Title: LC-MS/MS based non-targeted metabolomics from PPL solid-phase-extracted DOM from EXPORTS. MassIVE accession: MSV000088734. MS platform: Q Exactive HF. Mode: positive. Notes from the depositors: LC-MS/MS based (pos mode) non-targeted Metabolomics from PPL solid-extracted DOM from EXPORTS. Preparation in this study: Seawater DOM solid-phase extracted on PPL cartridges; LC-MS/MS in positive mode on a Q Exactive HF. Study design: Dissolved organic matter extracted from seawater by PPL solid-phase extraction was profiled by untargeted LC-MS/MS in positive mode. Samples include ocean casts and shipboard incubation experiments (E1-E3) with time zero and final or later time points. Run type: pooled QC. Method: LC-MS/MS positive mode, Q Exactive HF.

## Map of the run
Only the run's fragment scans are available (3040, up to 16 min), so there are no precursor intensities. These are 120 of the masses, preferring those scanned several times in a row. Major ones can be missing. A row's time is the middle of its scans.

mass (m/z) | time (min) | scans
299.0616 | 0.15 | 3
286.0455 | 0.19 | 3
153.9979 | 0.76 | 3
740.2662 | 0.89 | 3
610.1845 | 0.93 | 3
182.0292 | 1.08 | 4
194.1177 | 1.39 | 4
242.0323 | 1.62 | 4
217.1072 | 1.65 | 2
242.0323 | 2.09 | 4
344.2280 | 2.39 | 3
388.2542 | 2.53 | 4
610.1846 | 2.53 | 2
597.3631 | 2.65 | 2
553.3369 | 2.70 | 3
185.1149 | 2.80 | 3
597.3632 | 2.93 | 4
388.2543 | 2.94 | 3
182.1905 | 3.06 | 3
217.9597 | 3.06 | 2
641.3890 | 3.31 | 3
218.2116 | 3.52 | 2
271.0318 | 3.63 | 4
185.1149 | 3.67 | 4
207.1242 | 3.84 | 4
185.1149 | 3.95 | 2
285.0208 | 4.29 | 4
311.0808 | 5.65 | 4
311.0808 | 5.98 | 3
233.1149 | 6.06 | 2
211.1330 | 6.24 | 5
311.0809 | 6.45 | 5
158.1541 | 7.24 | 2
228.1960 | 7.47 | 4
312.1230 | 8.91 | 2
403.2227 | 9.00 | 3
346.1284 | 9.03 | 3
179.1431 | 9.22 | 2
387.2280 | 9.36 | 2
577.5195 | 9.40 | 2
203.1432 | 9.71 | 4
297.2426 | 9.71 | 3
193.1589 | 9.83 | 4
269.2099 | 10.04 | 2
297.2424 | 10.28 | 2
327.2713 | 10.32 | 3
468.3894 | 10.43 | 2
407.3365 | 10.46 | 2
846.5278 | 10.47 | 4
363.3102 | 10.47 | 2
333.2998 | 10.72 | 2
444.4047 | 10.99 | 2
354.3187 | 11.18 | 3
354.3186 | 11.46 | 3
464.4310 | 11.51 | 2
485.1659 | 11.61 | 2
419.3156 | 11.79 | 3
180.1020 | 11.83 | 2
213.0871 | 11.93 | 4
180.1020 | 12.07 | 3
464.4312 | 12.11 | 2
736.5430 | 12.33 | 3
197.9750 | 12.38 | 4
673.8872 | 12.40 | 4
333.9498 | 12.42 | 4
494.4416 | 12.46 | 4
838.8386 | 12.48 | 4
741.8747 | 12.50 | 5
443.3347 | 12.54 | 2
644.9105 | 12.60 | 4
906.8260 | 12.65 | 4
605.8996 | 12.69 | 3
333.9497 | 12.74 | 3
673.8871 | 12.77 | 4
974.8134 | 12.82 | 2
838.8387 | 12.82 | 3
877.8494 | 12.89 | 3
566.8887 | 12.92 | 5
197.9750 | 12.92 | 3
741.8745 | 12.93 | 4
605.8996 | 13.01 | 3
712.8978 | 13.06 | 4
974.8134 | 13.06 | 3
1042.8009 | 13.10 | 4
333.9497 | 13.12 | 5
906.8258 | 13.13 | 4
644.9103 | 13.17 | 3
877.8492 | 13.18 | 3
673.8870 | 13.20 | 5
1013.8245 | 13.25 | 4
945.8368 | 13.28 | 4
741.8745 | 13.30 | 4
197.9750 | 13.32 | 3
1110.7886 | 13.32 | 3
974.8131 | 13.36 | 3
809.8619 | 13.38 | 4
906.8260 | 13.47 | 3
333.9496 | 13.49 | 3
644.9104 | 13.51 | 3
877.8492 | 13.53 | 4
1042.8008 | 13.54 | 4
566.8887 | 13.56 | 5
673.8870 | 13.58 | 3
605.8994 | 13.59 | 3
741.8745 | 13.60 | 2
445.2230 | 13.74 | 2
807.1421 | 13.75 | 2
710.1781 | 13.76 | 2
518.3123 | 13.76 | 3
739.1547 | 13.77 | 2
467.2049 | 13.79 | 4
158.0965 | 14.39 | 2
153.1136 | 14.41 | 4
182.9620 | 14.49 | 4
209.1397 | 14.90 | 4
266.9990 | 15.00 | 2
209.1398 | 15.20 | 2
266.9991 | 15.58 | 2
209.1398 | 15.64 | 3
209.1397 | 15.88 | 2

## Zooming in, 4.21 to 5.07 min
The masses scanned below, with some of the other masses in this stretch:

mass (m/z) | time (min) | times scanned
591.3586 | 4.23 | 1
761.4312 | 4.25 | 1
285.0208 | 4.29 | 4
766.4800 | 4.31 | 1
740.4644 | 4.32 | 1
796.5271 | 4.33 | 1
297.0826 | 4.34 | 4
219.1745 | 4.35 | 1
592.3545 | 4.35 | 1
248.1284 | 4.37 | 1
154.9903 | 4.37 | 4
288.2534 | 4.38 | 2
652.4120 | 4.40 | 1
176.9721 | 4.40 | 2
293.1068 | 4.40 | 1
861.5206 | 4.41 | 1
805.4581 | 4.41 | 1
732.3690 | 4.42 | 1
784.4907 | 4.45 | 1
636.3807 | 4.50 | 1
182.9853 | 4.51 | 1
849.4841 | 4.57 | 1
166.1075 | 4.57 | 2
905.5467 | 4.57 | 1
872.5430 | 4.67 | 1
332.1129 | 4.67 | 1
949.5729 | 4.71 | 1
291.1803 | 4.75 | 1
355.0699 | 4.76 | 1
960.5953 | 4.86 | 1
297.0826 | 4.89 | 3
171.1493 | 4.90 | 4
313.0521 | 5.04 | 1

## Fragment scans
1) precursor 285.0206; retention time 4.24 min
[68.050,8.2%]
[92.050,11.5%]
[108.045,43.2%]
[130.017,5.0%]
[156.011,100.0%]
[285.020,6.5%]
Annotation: [M+H]+ of Sulfachloropyridazine (C10H9ClN4O2S); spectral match. Nc1ccc(S(=O)(=O)Nc2ccc(Cl)nn2)cc1.
Assigned peaks:
- 285.020 precursor
- 156.011 C6H6NO2S+ from *S(=O)(=O)c1ccc(N)cc1
- 130.017 C4H5ClN3+ from *Nc1ccc(Cl)nn1
- 108.045 C6H6NO+
- 92.050 C6H6N+ from *c1ccc(N)cc1
- 68.050 C4H6N+

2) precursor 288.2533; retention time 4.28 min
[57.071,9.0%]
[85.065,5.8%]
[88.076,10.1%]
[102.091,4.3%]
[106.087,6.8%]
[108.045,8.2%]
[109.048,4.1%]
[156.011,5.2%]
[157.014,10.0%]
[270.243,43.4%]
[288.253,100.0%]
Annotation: Composition C16H34NO3+; not identified further.
Assigned peaks:
- 288.253 precursor
- 270.243 C16H32NO2+
- 85.065 C5H9O+
- 57.071 C4H9+

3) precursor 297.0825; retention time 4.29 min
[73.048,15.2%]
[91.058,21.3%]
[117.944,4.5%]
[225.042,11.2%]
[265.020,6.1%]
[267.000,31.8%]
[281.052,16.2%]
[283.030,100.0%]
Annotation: Reads as iron adduct ion (FeC10H25O4S+).

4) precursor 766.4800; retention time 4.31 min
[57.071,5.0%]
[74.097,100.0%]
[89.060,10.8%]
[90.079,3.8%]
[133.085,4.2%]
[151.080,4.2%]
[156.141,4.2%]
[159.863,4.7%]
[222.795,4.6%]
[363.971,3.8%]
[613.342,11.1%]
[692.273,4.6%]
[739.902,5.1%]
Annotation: Unknown.

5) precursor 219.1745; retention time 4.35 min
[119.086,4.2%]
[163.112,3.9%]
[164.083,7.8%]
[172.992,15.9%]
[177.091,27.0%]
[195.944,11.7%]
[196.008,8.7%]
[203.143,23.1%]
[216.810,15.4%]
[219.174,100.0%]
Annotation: Likely formula C15H22O ([M+H]+, ion C15H23O+).

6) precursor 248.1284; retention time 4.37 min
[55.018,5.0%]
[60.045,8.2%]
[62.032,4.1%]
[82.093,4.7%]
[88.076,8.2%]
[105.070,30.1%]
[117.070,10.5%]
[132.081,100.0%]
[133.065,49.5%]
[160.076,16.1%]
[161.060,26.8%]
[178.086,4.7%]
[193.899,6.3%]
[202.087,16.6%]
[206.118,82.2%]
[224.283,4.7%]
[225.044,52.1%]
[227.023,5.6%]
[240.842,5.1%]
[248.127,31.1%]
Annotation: Likely formula C14H17NO3 ([M+H]+, ion C14H18NO3+).
Assigned peaks:
- 248.127 precursor
- 206.118 C12H16NO2+
- 202.087 C12H12NO2+
- 161.060 C10H9O2+
- 160.076 C10H10NO+
- 133.065 C9H9O+
- 132.081 C9H10N+
- 117.070 C9H9+
- 105.070 C8H9+
- 88.076 C4H10NO+
- 60.045 C2H6NO+
- 55.018 C3H3O+

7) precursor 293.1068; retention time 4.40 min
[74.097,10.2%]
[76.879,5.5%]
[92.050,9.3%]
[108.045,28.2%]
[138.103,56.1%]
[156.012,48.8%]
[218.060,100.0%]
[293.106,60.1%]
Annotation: Likely formula C13H16N4O2S ([M+H]+, ion C13H17N4O2S+).
Candidates for C13H16N4O2S [M+H]+, with the chance of each:
- 4-amino-N-(4,5,6-trimethylpyrimidin-2-yl)benzenesulfonamide, Cc1nc(NS(=O)(=O)c2ccc(N)cc2)nc(C)c1C 0.22
- other 0.78
Assigned peaks:
- 293.106 precursor
- 156.012 C6H6NO2S+
- 138.103 C7H12N3+
- 108.045 C6H6NO+
- 92.050 C6H6N+
- 74.097 C4H12N+

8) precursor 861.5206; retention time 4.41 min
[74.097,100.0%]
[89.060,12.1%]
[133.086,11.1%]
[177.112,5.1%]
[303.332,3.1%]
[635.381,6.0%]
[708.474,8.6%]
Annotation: Unknown.

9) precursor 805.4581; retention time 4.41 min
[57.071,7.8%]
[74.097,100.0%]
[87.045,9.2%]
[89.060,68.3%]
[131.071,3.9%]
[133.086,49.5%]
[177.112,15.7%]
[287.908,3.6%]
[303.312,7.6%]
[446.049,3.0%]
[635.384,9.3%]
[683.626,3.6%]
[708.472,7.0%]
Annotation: No confident match or formula.

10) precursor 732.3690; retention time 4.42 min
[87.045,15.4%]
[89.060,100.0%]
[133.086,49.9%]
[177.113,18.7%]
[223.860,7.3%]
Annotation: [M+NH4]+ of C28H58O18S; best candidate, uncertain: O=S(=O)(O)OCCOCCOCCOCCOCCOCCOCCOCCOCCOCCOCCOCCOCCOCCO.
Candidates for C28H58O18S [M+NH4]+, with the chance of each:
- O=S(=O)(O)OCCOCCOCCOCCOCCOCCOCCOCCOCCOCCOCCOCCOCCOCCO 0.67
- other 0.33
Assigned peaks:
- 177.113 C8H17O4+
- 133.086 C6H13O3+
- 89.060 C4H9O2+
- 87.045 C4H7O2+

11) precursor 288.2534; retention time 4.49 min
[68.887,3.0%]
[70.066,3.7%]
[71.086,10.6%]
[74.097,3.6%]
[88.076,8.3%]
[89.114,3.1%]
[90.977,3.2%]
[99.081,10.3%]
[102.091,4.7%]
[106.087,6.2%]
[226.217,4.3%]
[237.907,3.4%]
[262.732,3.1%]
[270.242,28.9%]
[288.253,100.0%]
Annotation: Composition C16H34NO3+; not identified further.
Assigned peaks:
- 288.253 precursor
- 226.217 C14H28NO+
- 99.081 C6H11O+
- 71.086 C5H11+

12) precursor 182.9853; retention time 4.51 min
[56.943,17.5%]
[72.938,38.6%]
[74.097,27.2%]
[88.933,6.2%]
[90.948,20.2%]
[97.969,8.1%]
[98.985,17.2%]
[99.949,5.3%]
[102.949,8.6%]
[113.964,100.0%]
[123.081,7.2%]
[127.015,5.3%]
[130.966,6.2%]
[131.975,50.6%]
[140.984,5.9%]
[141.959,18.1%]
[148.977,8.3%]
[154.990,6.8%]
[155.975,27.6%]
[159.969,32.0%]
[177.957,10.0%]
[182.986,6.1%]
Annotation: Likely inorganic or metal-containing ion.

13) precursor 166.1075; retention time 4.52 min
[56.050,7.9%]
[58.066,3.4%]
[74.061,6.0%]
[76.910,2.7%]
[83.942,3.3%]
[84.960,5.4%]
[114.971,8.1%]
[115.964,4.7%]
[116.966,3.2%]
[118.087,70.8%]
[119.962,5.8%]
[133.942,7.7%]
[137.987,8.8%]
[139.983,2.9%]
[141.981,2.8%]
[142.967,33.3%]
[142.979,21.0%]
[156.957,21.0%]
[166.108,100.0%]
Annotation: Composition C6H16NO4+; not identified further.

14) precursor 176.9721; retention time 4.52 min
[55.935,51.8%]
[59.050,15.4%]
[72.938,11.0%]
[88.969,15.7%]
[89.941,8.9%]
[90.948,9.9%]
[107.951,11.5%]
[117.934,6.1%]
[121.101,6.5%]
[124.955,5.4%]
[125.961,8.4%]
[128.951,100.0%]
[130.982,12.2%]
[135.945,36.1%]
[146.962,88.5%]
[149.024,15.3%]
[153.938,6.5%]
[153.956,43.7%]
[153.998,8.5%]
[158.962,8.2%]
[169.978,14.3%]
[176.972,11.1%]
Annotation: Likely inorganic or metal-containing ion.

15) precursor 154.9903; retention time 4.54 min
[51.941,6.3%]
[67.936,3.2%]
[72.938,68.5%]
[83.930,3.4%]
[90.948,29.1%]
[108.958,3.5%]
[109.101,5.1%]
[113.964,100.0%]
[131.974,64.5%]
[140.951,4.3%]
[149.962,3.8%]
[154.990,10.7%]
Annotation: Likely inorganic or metal-containing ion.

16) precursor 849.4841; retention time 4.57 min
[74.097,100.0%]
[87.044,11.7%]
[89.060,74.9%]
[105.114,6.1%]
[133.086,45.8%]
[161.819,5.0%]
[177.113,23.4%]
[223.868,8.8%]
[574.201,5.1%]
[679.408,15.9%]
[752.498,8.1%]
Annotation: Unassigned.

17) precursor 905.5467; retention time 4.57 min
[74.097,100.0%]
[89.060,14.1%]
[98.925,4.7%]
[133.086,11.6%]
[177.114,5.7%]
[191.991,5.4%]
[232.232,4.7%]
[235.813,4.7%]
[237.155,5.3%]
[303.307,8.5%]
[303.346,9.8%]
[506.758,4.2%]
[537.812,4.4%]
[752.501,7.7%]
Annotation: Not annotated.

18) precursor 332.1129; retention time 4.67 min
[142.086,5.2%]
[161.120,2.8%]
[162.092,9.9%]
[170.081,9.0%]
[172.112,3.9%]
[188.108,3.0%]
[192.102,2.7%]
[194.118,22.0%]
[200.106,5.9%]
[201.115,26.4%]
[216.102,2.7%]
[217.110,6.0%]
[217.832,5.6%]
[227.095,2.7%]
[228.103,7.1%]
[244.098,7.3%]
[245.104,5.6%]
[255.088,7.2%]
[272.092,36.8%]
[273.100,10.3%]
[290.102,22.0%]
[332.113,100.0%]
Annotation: Best ion formula, uncertain: C17H18NO6+.
Assigned peaks:
- 332.113 precursor
- 273.100 C15H15NO4+•
- 272.092 C15H14NO4+
- 245.104 C14H15NO3+•
- 244.098 C14H14NO3+
- 228.103 C14H14NO2+
- 217.110 C13H15NO2+•
- 216.102 C13H14NO2+
- 201.115 C13H15NO+•
- 192.102 C11H14NO2+
- 188.108 C12H14NO+
- 172.112 C12H14N+
- 170.081 C8H12NO3+
- 162.092 C10H12NO+
- 142.086 C7H12NO2+

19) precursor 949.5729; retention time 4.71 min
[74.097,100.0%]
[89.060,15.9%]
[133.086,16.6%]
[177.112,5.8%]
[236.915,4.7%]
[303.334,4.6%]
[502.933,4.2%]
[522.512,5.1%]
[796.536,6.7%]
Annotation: No annotation.

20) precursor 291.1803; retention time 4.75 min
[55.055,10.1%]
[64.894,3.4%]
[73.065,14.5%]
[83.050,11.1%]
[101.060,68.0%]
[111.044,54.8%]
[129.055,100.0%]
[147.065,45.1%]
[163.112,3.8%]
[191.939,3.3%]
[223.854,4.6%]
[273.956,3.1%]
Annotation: Likely formula C14H26O6 ([M+H]+, ion C14H27O6+).
Assigned peaks:
- 147.065 C6H11O4+
- 129.055 C6H9O3+
- 111.044 C6H7O2+
- 101.060 C5H9O2+
- 83.050 C5H7O+
- 73.065 C4H9O+
- 55.055 C4H7+

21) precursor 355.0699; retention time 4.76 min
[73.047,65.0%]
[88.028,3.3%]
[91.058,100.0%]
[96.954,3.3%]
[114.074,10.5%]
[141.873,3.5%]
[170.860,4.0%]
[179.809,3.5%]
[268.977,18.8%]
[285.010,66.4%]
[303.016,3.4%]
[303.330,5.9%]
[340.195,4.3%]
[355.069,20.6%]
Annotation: Likely siloxane background ion.

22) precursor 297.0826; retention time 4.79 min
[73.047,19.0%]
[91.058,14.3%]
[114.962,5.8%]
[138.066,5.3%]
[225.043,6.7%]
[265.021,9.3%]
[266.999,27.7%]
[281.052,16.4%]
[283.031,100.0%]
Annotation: Reads as iron adduct ion (FeC10H25O4S+).

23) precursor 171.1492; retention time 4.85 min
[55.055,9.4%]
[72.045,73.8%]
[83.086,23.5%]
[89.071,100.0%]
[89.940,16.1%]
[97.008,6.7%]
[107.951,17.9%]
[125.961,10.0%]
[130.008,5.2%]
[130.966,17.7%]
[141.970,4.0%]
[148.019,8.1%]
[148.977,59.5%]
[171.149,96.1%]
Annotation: Tentatively 3-Cyclohexyl-1,1-dimethylurea, CN(C)C(=O)NC1CCCCC1 or a related isomer (C9H18N2O, [M+H]+).
Candidates for C9H18N2O [M+H]+, with the chance of each:
- 3-Cyclohexyl-1,1-dimethylurea, CN(C)C(=O)NC1CCCCC1 0.48
- other 0.52
Assigned peaks:
- 171.149 precursor
- 89.071 C3H9N2O+
- 83.086 C6H11+
- 72.045 C3H6NO+
- 55.055 C4H7+

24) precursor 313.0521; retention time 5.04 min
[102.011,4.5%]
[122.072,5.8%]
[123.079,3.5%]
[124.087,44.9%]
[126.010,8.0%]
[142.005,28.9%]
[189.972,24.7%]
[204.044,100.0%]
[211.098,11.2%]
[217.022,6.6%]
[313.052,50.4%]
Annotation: Composition C12H14ClN4O2S+; not identified further.
Assigned peaks:
- 313.052 precursor
- 211.098 C12H11N4+
- 189.972 C6H5ClNO2S+
- 142.005 C6H5ClNO+
- 126.010 C6H5ClN+
- 124.087 C6H10N3+
- 122.072 C6H8N3+
- 102.011 C4H5ClN+

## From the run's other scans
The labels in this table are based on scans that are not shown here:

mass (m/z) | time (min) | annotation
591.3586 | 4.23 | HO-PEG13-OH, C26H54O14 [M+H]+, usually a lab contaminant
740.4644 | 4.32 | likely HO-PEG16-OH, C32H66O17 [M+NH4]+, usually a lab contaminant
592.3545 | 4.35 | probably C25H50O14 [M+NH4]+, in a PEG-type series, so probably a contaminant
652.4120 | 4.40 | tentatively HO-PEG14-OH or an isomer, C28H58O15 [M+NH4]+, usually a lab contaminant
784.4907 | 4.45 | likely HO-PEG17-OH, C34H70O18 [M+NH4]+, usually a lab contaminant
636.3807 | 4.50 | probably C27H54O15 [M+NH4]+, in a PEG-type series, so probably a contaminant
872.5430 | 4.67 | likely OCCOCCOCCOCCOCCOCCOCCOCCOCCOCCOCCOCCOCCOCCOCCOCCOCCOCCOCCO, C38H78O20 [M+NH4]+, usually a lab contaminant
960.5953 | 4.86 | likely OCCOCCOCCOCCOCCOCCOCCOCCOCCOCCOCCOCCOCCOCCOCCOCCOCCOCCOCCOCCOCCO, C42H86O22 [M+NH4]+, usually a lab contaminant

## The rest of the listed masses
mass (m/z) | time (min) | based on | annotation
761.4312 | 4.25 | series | likely a PEG-type polymer or detergent, one of a series 44.026 Da apart in neutral mass
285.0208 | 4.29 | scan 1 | putatively Sulfachloropyridazine, C10H9ClN4O2S [M+H]+, often an added standard
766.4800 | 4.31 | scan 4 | no label
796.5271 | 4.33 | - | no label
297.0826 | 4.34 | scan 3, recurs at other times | probably an iron adduct ion (perhaps background, or a peak's tail)
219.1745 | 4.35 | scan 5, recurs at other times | probably C15H22O [M+H]+ (perhaps background, or a peak's tail)
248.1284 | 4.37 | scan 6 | probably C14H17NO3 [M+H]+
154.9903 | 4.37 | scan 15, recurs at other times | probably an inorganic or metal-containing ion (perhaps background, or a peak's tail)
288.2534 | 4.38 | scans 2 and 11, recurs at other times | C16H34NO3+ (perhaps background, or a peak's tail)
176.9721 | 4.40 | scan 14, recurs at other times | probably an inorganic or metal-containing ion (perhaps background, or a peak's tail)
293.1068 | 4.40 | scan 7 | probably C13H16N4O2S [M+H]+
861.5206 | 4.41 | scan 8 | no label
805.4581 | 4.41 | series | likely a PEG-type polymer or detergent, one of a series 44.026 Da apart in neutral mass
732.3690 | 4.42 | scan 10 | tentatively O=S(=O)(O)OCCOCCOCCOCCOCCOCCOCCOCCOCCOCCOCCOCCOCCOCCO, C28H58O18S [M+NH4]+, usually a lab contaminant
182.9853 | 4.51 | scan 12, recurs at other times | probably an inorganic or metal-containing ion (perhaps background, or a peak's tail)
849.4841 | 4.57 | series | likely a PEG-type polymer or detergent, one of a series 44.026 Da apart in neutral mass
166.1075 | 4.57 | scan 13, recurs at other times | probably C6H16NO4+ (perhaps background, or a peak's tail)
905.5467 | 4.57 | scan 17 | no label
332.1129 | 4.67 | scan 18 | tentatively C17H18NO6+
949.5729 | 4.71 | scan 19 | no label
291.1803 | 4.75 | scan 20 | probably C14H26O6 [M+H]+
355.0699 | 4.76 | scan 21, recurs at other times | probably a siloxane background ion (perhaps background, or a peak's tail)
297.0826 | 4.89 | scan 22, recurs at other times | probably an iron adduct ion (perhaps background, or a peak's tail)
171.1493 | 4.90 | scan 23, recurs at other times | tentatively 3-Cyclohexyl-1,1-dimethylurea or an isomer, C9H18N2O [M+H]+ (perhaps background, or a peak's tail)
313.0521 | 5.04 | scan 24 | C12H14ClN4O2S+